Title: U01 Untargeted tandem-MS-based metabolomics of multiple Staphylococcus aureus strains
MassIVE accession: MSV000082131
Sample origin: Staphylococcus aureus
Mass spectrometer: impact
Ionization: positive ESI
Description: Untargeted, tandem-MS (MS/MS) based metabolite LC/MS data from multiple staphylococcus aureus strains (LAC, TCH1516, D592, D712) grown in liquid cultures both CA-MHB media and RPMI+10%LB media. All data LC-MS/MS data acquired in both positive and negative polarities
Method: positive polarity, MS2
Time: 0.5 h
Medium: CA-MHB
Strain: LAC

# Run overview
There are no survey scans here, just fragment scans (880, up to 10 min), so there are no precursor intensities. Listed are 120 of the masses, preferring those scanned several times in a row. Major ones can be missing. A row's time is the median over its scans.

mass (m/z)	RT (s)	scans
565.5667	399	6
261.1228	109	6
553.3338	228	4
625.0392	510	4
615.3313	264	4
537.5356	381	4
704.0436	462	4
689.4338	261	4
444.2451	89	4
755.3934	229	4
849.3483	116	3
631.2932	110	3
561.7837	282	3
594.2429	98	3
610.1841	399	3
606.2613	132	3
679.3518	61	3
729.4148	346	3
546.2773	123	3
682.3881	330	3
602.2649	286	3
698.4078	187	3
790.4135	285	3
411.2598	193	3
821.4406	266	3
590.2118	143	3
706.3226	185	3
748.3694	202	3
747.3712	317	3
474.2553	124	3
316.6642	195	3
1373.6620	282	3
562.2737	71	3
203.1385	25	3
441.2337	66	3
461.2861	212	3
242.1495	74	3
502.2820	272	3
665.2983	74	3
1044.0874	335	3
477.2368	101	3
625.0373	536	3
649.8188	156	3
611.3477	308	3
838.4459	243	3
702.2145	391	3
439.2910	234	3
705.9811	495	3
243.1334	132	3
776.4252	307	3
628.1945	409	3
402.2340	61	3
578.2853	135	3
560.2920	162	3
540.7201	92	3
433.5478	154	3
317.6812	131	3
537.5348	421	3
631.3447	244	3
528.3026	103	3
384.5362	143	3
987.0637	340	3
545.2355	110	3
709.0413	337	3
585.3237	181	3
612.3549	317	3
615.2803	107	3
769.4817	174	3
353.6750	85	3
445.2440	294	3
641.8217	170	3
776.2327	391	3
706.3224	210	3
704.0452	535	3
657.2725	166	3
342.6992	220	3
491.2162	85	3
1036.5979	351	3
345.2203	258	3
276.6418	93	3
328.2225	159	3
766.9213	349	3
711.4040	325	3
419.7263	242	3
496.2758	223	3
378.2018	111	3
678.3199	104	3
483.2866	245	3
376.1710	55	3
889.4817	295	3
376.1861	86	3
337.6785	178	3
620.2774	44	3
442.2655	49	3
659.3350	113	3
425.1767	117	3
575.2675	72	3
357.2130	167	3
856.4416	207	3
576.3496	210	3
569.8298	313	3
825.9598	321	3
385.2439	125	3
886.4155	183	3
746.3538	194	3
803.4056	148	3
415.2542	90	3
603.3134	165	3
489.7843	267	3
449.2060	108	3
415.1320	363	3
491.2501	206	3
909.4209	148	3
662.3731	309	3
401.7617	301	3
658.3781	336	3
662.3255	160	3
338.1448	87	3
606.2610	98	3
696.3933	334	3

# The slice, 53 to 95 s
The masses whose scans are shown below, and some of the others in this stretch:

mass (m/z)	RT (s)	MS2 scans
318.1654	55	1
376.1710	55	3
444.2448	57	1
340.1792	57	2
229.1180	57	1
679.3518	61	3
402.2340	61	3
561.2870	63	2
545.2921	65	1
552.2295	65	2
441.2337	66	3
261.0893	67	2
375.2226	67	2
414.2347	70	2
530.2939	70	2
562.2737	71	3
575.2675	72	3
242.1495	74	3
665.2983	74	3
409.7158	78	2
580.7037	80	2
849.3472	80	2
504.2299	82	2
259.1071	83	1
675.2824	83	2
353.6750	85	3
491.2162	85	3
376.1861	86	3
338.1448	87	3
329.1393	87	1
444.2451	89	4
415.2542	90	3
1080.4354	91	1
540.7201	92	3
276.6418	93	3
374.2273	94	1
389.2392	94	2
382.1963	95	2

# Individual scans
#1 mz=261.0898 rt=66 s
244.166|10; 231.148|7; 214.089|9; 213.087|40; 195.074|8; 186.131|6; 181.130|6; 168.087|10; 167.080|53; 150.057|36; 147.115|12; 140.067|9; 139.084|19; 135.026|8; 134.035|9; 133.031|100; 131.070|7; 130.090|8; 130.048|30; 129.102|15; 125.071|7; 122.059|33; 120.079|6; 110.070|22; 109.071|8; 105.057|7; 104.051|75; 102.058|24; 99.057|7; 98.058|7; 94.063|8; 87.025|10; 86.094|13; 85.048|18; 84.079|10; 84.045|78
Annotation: C10H17N2O4S+; most likely C10H16N2O4S as [M+H]+. No structure assigned. Likely class: Carboxylic acids and derivatives.
Candidates for C10H16N2O4S [M+H]+, with the chance of each: PyroGlu-Met, CSCCC(NC(=O)C1CCC(=O)N1)C(=O)O, p=0.37; none of these, p=0.63
Peak formulas, by exact mass: 84.045 C4H6NO+; 87.025 C4H7S+; 98.058 C5H8NO+; 120.079 C8H10N+; 122.059 C7H8NO+; 125.071 C6H9N2O+; 129.102 C6H13N2O+; 130.048 C5H8NO3+; 131.070 C6H11O3+; 133.031 C5H9O2S+; 135.026 C8H7S+; 150.057 C5H12NO2S+; 167.080 C8H11N2O2+ loss of C2H6O2S; 213.087 C9H13N2O4+ loss of CH4S

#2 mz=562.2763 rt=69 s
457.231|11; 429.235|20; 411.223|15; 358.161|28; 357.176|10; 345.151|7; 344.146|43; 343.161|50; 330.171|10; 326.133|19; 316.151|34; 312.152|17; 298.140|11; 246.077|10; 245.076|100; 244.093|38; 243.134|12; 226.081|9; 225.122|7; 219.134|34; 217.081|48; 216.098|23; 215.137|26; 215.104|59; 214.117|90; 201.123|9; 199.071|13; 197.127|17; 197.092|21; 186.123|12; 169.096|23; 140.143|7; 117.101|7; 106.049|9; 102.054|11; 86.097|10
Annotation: C23H40N5O11+; most likely C23H39N5O11 as [M+H]+. No structure assigned. A better scan would help confirm this.
Peak formulas, by exact mass: 86.097 C5H12N+; 102.054 C4H8NO2+; 106.049 C3H8NO3+; 117.101 C5H13N2O+; 140.143 C9H18N+; 169.096 C8H13N2O2+; 186.123 C8H16N3O2+; 197.092 C9H13N2O3+; 197.127 C10H17N2O2+; 199.071 C8H11N2O4+; 201.123 C9H17N2O3+; 214.117 C9H16N3O3+; 215.137 C10H19N2O3+; 217.081 C8H13N2O5+; 219.134 C9H19N2O4+; 225.122 C11H17N2O3+; 226.081 C9H12N3O4+; 243.134 C11H19N2O4+; 245.076 C9H13N2O6+; 316.151 C13H22N3O6+; 326.133 C14H20N3O6+; 343.161 C14H23N4O6+; 344.146 C14H22N3O7+; 457.231 C20H33N4O8+

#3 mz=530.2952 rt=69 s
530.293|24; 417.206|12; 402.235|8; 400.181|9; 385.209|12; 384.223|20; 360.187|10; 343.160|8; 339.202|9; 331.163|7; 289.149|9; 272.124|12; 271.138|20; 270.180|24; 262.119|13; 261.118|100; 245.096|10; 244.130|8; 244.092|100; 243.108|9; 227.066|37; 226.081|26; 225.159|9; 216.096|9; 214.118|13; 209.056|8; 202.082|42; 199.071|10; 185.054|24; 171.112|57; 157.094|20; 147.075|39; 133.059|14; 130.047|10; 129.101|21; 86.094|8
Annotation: [M+H]+ of C22H39N7O8; a weak lead is CCC(C)C(N)C(=O)NCC(=O)NC(C(=O)NC(CC(N)=O)C(=O)NC(CCC(N)=O)C(=O)O)C(C)C or something close to it.
Candidates for C22H39N7O8 [M+H]+, with the chance of each: CCC(C)C(N)C(=O)NCC(=O)NC(C(=O)NC(CC(N)=O)C(=O)NC(CCC(N)=O)C(=O)O)C(C)C, p=0.14; CC(C)CC(N)C(=O)NCC(=O)NC(C(=O)NC(CC(N)=O)C(=O)NC(CCC(N)=O)C(=O)O)C(C)C (in silico), p=0.03; none of these, p=0.83
Peak formulas, by exact mass: 129.101 C6H13N2O+; 133.059 C4H9N2O3+; 147.075 C5H11N2O3+; 171.112 C8H15N2O2+; 185.054 C7H9N2O4+; 214.118 C9H16N3O3+; 216.096 C8H14N3O4+; 225.159 C12H21N2O2+; 261.118 C9H17N4O5+; 270.180 C13H24N3O3+; 289.149 C11H21N4O5+; 343.160 C14H23N4O6+; 384.223 C17H30N5O5+; 400.181 C16H26N5O7+; 402.235 C17H32N5O6+; 417.206 C16H29N6O7+; 530.293 C22H40N7O8+ precursor

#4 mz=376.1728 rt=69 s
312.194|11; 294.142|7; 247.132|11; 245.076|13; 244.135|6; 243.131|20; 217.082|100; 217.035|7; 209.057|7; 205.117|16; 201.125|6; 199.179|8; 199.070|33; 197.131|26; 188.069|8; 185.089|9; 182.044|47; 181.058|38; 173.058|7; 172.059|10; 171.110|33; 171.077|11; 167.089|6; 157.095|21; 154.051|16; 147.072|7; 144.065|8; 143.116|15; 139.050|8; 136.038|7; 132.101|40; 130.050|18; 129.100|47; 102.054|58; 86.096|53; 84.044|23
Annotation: [M+H]+ of C15H25N3O8; a weak lead is Asp-Ile-Glu, CCC(C)C(NC(=O)C(N)CC(=O)O)C(=O)NC(CCC(=O)O)C(=O)O or something close to it. Likely class: Polypeptides.
Peak formulas, by exact mass: 84.044 C4H6NO+; 86.096 C5H12N+; 102.054 C4H8NO2+; 129.100 C6H13N2O+; 130.050 C5H8NO3+; 132.101 C6H14NO2+; 136.038 C7H6NO2+; 139.050 C6H7N2O2+; 143.116 C7H15N2O+; 144.065 C6H10NO3+; 157.095 C7H13N2O2+; 171.077 C7H11N2O3+; 171.110 C8H15N2O2+; 172.059 C7H10NO4+; 173.058 C11H9O2+; 181.058 C8H9N2O3+; 182.044 C8H8NO4+; 188.069 C11H10NO2+; 199.070 C8H11N2O4+; 199.179 C11H23N2O+; 205.117 C8H17N2O4+; 217.035 C8H9O7+; 217.082 C8H13N2O5+; 243.131 C11H19N2O4+; 245.076 C9H13N2O6+; 294.142 C14H20N3O4+

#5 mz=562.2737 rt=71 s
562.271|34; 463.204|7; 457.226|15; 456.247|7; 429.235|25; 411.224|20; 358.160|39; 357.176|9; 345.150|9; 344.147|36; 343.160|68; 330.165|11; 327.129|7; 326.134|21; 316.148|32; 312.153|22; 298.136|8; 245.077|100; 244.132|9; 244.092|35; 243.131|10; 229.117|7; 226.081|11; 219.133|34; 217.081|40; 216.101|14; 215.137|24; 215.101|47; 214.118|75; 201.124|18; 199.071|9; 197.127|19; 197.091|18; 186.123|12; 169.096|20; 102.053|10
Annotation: C23H40N5O11+; most likely C23H39N5O11 as [M+H]+. No structure assigned.
Peak formulas, by exact mass: 169.096 C8H13N2O2+; 186.123 C8H16N3O2+; 197.091 C9H13N2O3+; 197.127 C10H17N2O2+; 199.071 C8H11N2O4+; 201.124 C9H17N2O3+; 214.118 C9H16N3O3+; 215.101 C9H15N2O4+; 215.137 C10H19N2O3+; 216.101 C13H14NO2+; 217.081 C8H13N2O5+; 219.133 C9H19N2O4+; 226.081 C9H12N3O4+; 229.117 C10H17N2O4+; 244.092 C9H14N3O5+; 244.132 C15H18NO2+; 245.077 C9H13N2O6+; 312.153 C14H22N3O5+; 316.148 C13H22N3O6+; 326.134 C14H20N3O6+; 330.165 C14H24N3O6+; 456.247 C20H34N5O7+; 457.226 C20H33N4O8+; 562.271 C23H40N5O11+ precursor

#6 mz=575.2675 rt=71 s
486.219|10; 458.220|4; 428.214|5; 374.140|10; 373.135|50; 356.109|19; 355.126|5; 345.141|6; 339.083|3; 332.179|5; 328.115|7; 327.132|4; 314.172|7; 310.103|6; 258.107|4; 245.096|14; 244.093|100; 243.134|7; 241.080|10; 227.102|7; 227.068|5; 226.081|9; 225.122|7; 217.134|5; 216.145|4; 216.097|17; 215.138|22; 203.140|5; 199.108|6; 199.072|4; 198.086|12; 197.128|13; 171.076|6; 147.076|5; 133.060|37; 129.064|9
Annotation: Tentative composition C23H39N6O11+.
Peak formulas, by exact mass: 133.060 C4H9N2O3+; 147.076 C5H11N2O3+; 171.076 C7H11N2O3+; 197.128 C10H17N2O2+; 198.086 C8H12N3O3+; 199.108 C9H15N2O3+; 203.140 C9H19N2O3+; 215.138 C10H19N2O3+; 216.097 C8H14N3O4+; 217.134 C13H17N2O+; 225.122 C11H17N2O3+; 226.081 C9H12N3O4+; 244.093 C9H14N3O5+; 328.115 C13H18N3O7+; 332.179 C14H26N3O6+; 345.141 C13H21N4O7+; 355.126 C14H19N4O7+; 356.109 C14H18N3O8+; 373.135 C14H21N4O8+; 486.219 C20H32N5O9+ loss of C3H7NO2

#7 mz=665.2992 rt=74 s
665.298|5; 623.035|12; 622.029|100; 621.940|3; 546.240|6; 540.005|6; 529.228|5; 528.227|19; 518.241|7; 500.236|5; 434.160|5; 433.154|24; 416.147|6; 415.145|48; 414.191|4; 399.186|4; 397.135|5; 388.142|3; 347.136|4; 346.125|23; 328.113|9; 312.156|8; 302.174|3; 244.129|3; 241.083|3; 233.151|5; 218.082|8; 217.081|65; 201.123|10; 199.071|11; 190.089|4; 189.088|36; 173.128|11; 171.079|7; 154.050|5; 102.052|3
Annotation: C26H45N6O14+; most likely C26H44N6O14 as [M+H]+. No structure assigned. Likely class: Polypeptides.
Peak formulas, by exact mass: 154.050 C7H8NO3+; 171.079 C12H11O+; 173.128 C8H17N2O2+; 201.123 C9H17N2O3+; 218.082 C12H12NO3+; 546.240 C22H36N5O11+; 665.298 C26H45N6O14+ precursor

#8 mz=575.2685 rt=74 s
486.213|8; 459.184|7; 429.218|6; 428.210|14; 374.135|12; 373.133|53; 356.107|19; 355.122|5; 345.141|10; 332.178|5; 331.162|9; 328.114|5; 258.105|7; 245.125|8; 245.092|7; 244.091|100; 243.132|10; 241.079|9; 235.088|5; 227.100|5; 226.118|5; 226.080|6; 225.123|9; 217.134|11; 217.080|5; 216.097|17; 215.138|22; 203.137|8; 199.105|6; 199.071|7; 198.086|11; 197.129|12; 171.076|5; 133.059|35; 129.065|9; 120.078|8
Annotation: Tentative composition C23H39N6O11+.
Peak formulas, by exact mass: 129.065 C5H9N2O2+; 171.076 C7H11N2O3+; 197.129 C10H17N2O2+; 198.086 C8H12N3O3+; 203.137 C9H19N2O3+; 215.138 C10H19N2O3+; 216.097 C8H14N3O4+; 217.080 C8H13N2O5+; 217.134 C13H17N2O+; 225.123 C11H17N2O3+; 226.118 C10H16N3O3+; 244.091 C9H14N3O5+; 328.114 C13H18N3O7+; 345.141 C13H21N4O7+; 356.107 C14H18N3O8+; 373.133 C14H21N4O8+; 486.213 C20H32N5O9+ loss of C3H7NO2

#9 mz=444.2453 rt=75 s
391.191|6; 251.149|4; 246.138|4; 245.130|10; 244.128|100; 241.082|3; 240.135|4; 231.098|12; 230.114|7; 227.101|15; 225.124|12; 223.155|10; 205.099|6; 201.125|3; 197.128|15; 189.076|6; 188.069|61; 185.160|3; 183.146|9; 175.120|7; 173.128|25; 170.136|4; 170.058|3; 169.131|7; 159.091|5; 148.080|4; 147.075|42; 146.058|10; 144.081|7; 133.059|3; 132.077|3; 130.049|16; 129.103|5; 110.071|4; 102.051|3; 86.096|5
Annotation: Tentative composition C19H34N5O7+.
Peak formulas, by exact mass: 86.096 C5H12N+; 129.103 C6H13N2O+; 130.049 C5H8NO3+; 147.075 C5H11N2O3+; 159.091 C10H11N2+; 173.128 C8H17N2O2+; 188.069 C11H10NO2+; 197.128 C10H17N2O2+; 205.099 C16H13+; 227.101 C10H15N2O4+; 231.098 C9H15N2O5+; 244.128 C10H18N3O4+

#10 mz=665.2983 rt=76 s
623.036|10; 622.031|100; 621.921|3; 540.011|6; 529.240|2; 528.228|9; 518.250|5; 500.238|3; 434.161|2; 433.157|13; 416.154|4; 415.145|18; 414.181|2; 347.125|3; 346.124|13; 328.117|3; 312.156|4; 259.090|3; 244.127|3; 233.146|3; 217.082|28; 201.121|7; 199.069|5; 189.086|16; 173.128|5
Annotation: C26H45N6O14+; most likely C26H44N6O14 as [M+H]+. No structure assigned. Some main peaks are unassigned, so the spectrum may be mixed.

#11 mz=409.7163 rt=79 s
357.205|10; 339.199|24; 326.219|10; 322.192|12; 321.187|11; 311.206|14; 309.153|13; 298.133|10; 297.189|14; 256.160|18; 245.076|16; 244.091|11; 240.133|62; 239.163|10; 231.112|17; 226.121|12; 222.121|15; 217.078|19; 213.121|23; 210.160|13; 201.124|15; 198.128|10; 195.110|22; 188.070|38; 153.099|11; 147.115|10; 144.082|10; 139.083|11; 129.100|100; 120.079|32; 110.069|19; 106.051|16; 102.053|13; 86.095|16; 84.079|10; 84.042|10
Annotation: Small ions: 102.053 C4H8NO2+, 86.095 C5H12N+, 84.079 C5H10N+. No confident formula. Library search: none.

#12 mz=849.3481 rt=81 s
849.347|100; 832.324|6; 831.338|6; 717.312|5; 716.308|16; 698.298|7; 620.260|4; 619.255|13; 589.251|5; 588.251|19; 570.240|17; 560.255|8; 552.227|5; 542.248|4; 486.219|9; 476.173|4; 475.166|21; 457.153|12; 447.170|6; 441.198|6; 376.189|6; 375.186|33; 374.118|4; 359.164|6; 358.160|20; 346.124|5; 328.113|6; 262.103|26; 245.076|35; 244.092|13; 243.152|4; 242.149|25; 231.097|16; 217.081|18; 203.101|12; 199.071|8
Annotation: Tentative composition C33H53N8O18+.
Peak formulas, by exact mass: 242.149 C11H20N3O3+; 831.338 C33H51N8O17+ loss of H2O; 832.324 C33H50N7O18+ loss of NH3; 849.347 C33H53N8O18+ precursor

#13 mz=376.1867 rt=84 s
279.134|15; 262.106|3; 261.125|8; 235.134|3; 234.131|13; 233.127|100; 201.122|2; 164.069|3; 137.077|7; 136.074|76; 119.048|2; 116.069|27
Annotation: [M+H]+ of C19H25N3O5; a weak lead is Pro-Tyr-Pro, O=C(NC(Cc1ccc(O)cc1)C(=O)N1CCCC1C(=O)O)C1CCCN1 or something close to it. Likely class: Polypeptides.
Peak formulas, by exact mass: 116.069 C5H10NO2+; 136.074 C8H10NO+; 233.127 C13H17N2O2+; 279.134 C14H19N2O4+ loss of C5H7NO

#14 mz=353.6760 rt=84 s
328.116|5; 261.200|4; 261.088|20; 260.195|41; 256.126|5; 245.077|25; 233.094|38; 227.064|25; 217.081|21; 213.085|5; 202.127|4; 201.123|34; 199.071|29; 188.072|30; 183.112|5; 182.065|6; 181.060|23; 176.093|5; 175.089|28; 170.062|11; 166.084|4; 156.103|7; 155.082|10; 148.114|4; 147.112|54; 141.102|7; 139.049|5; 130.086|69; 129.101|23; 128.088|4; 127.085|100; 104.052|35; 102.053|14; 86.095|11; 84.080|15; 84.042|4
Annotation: Small ions: 86.095 C5H12N+, 84.080 C5H10N+. No confident formula. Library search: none.

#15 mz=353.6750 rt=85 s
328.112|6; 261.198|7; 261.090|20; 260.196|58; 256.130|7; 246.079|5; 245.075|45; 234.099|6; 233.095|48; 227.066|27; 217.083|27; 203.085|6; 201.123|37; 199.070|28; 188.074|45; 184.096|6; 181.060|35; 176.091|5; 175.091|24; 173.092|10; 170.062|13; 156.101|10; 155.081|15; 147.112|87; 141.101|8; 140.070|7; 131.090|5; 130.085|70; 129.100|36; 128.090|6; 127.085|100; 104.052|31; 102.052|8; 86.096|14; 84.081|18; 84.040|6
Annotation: Small ions: 86.096 C5H12N+, 84.081 C5H10N+. No confident formula. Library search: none.

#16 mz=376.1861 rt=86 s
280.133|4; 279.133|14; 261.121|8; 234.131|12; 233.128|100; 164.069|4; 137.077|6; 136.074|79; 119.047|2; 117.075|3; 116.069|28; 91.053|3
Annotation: [M+H]+ of C19H25N3O5; a weak lead is Pro-Tyr-Pro, O=C(NC(Cc1ccc(O)cc1)C(=O)N1CCCC1C(=O)O)C1CCCN1 or something close to it. Likely class: Polypeptides.
Peak formulas, by exact mass: 116.069 C5H10NO2+; 136.074 C8H10NO+; 164.069 C9H10NO2+; 233.128 C13H17N2O2+; 261.121 C14H17N2O3+; 279.133 C14H19N2O4+ loss of C5H7NO

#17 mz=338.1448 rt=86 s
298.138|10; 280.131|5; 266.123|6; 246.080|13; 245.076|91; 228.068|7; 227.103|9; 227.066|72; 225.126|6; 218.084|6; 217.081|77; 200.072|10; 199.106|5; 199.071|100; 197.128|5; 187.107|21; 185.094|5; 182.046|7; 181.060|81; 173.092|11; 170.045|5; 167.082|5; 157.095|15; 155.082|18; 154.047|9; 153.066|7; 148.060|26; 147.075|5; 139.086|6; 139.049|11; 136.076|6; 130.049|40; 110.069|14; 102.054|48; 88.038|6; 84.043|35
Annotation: Small ions: 102.054 C4H8NO2+, 88.038 C3H6NO2+. No confident formula. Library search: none.

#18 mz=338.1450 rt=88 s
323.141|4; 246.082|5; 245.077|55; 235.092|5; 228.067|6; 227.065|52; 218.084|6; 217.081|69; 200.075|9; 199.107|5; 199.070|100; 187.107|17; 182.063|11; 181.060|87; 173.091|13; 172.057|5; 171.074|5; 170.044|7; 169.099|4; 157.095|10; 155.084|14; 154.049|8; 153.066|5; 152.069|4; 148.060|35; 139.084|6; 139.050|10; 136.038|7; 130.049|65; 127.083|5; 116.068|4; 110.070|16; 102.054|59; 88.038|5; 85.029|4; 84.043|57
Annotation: Small ions: 102.054 C4H8NO2+. No confident formula. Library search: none.

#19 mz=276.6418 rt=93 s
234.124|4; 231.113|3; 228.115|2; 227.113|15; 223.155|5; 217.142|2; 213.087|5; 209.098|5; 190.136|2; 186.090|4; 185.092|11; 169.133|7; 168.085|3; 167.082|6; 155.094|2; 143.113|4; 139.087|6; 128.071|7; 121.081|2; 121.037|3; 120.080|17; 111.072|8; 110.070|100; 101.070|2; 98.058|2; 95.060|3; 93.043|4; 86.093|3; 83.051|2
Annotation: No confident formula. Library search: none.

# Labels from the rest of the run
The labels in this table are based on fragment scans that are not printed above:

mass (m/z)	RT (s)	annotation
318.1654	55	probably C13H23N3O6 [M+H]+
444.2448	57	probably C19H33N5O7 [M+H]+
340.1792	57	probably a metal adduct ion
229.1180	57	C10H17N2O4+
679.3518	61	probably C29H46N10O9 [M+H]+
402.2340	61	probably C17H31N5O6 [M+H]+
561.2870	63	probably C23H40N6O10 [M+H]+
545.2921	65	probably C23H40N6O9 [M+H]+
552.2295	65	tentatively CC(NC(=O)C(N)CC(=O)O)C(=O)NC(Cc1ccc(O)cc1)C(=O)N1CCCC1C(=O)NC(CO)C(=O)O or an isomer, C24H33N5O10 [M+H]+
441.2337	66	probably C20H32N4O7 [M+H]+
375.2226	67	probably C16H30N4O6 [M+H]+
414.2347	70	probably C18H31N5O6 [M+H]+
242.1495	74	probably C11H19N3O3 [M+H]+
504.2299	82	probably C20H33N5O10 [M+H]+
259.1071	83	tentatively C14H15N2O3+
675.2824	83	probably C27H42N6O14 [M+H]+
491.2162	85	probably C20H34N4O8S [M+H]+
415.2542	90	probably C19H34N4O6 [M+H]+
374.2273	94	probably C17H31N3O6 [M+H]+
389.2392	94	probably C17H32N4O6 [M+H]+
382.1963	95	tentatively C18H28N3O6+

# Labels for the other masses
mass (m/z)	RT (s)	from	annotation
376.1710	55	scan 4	tentatively Asp-Ile-Glu or an isomer, C15H25N3O8 [M+H]+
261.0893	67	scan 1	probably C10H16N2O4S [M+H]+
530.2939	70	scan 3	tentatively CCC(C)C(N)C(=O)NCC(=O)NC(C(=O)NC(CC(N)=O)C(=O)NC(CCC(N)=O)C(=O)O)C(C)C or an isomer, C22H39N7O8 [M+H]+
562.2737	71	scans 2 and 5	probably C23H39N5O11 [M+H]+
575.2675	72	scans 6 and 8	tentatively C23H39N6O11+
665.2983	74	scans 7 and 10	probably C26H44N6O14 [M+H]+
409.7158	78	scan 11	no label
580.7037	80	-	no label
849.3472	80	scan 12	tentatively C33H53N8O18+
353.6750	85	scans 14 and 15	no label
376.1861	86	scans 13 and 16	tentatively Pro-Tyr-Pro or an isomer, C19H25N3O5 [M+H]+
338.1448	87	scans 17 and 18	no label
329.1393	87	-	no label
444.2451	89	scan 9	tentatively C19H34N5O7+
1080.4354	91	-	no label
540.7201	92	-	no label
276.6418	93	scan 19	no label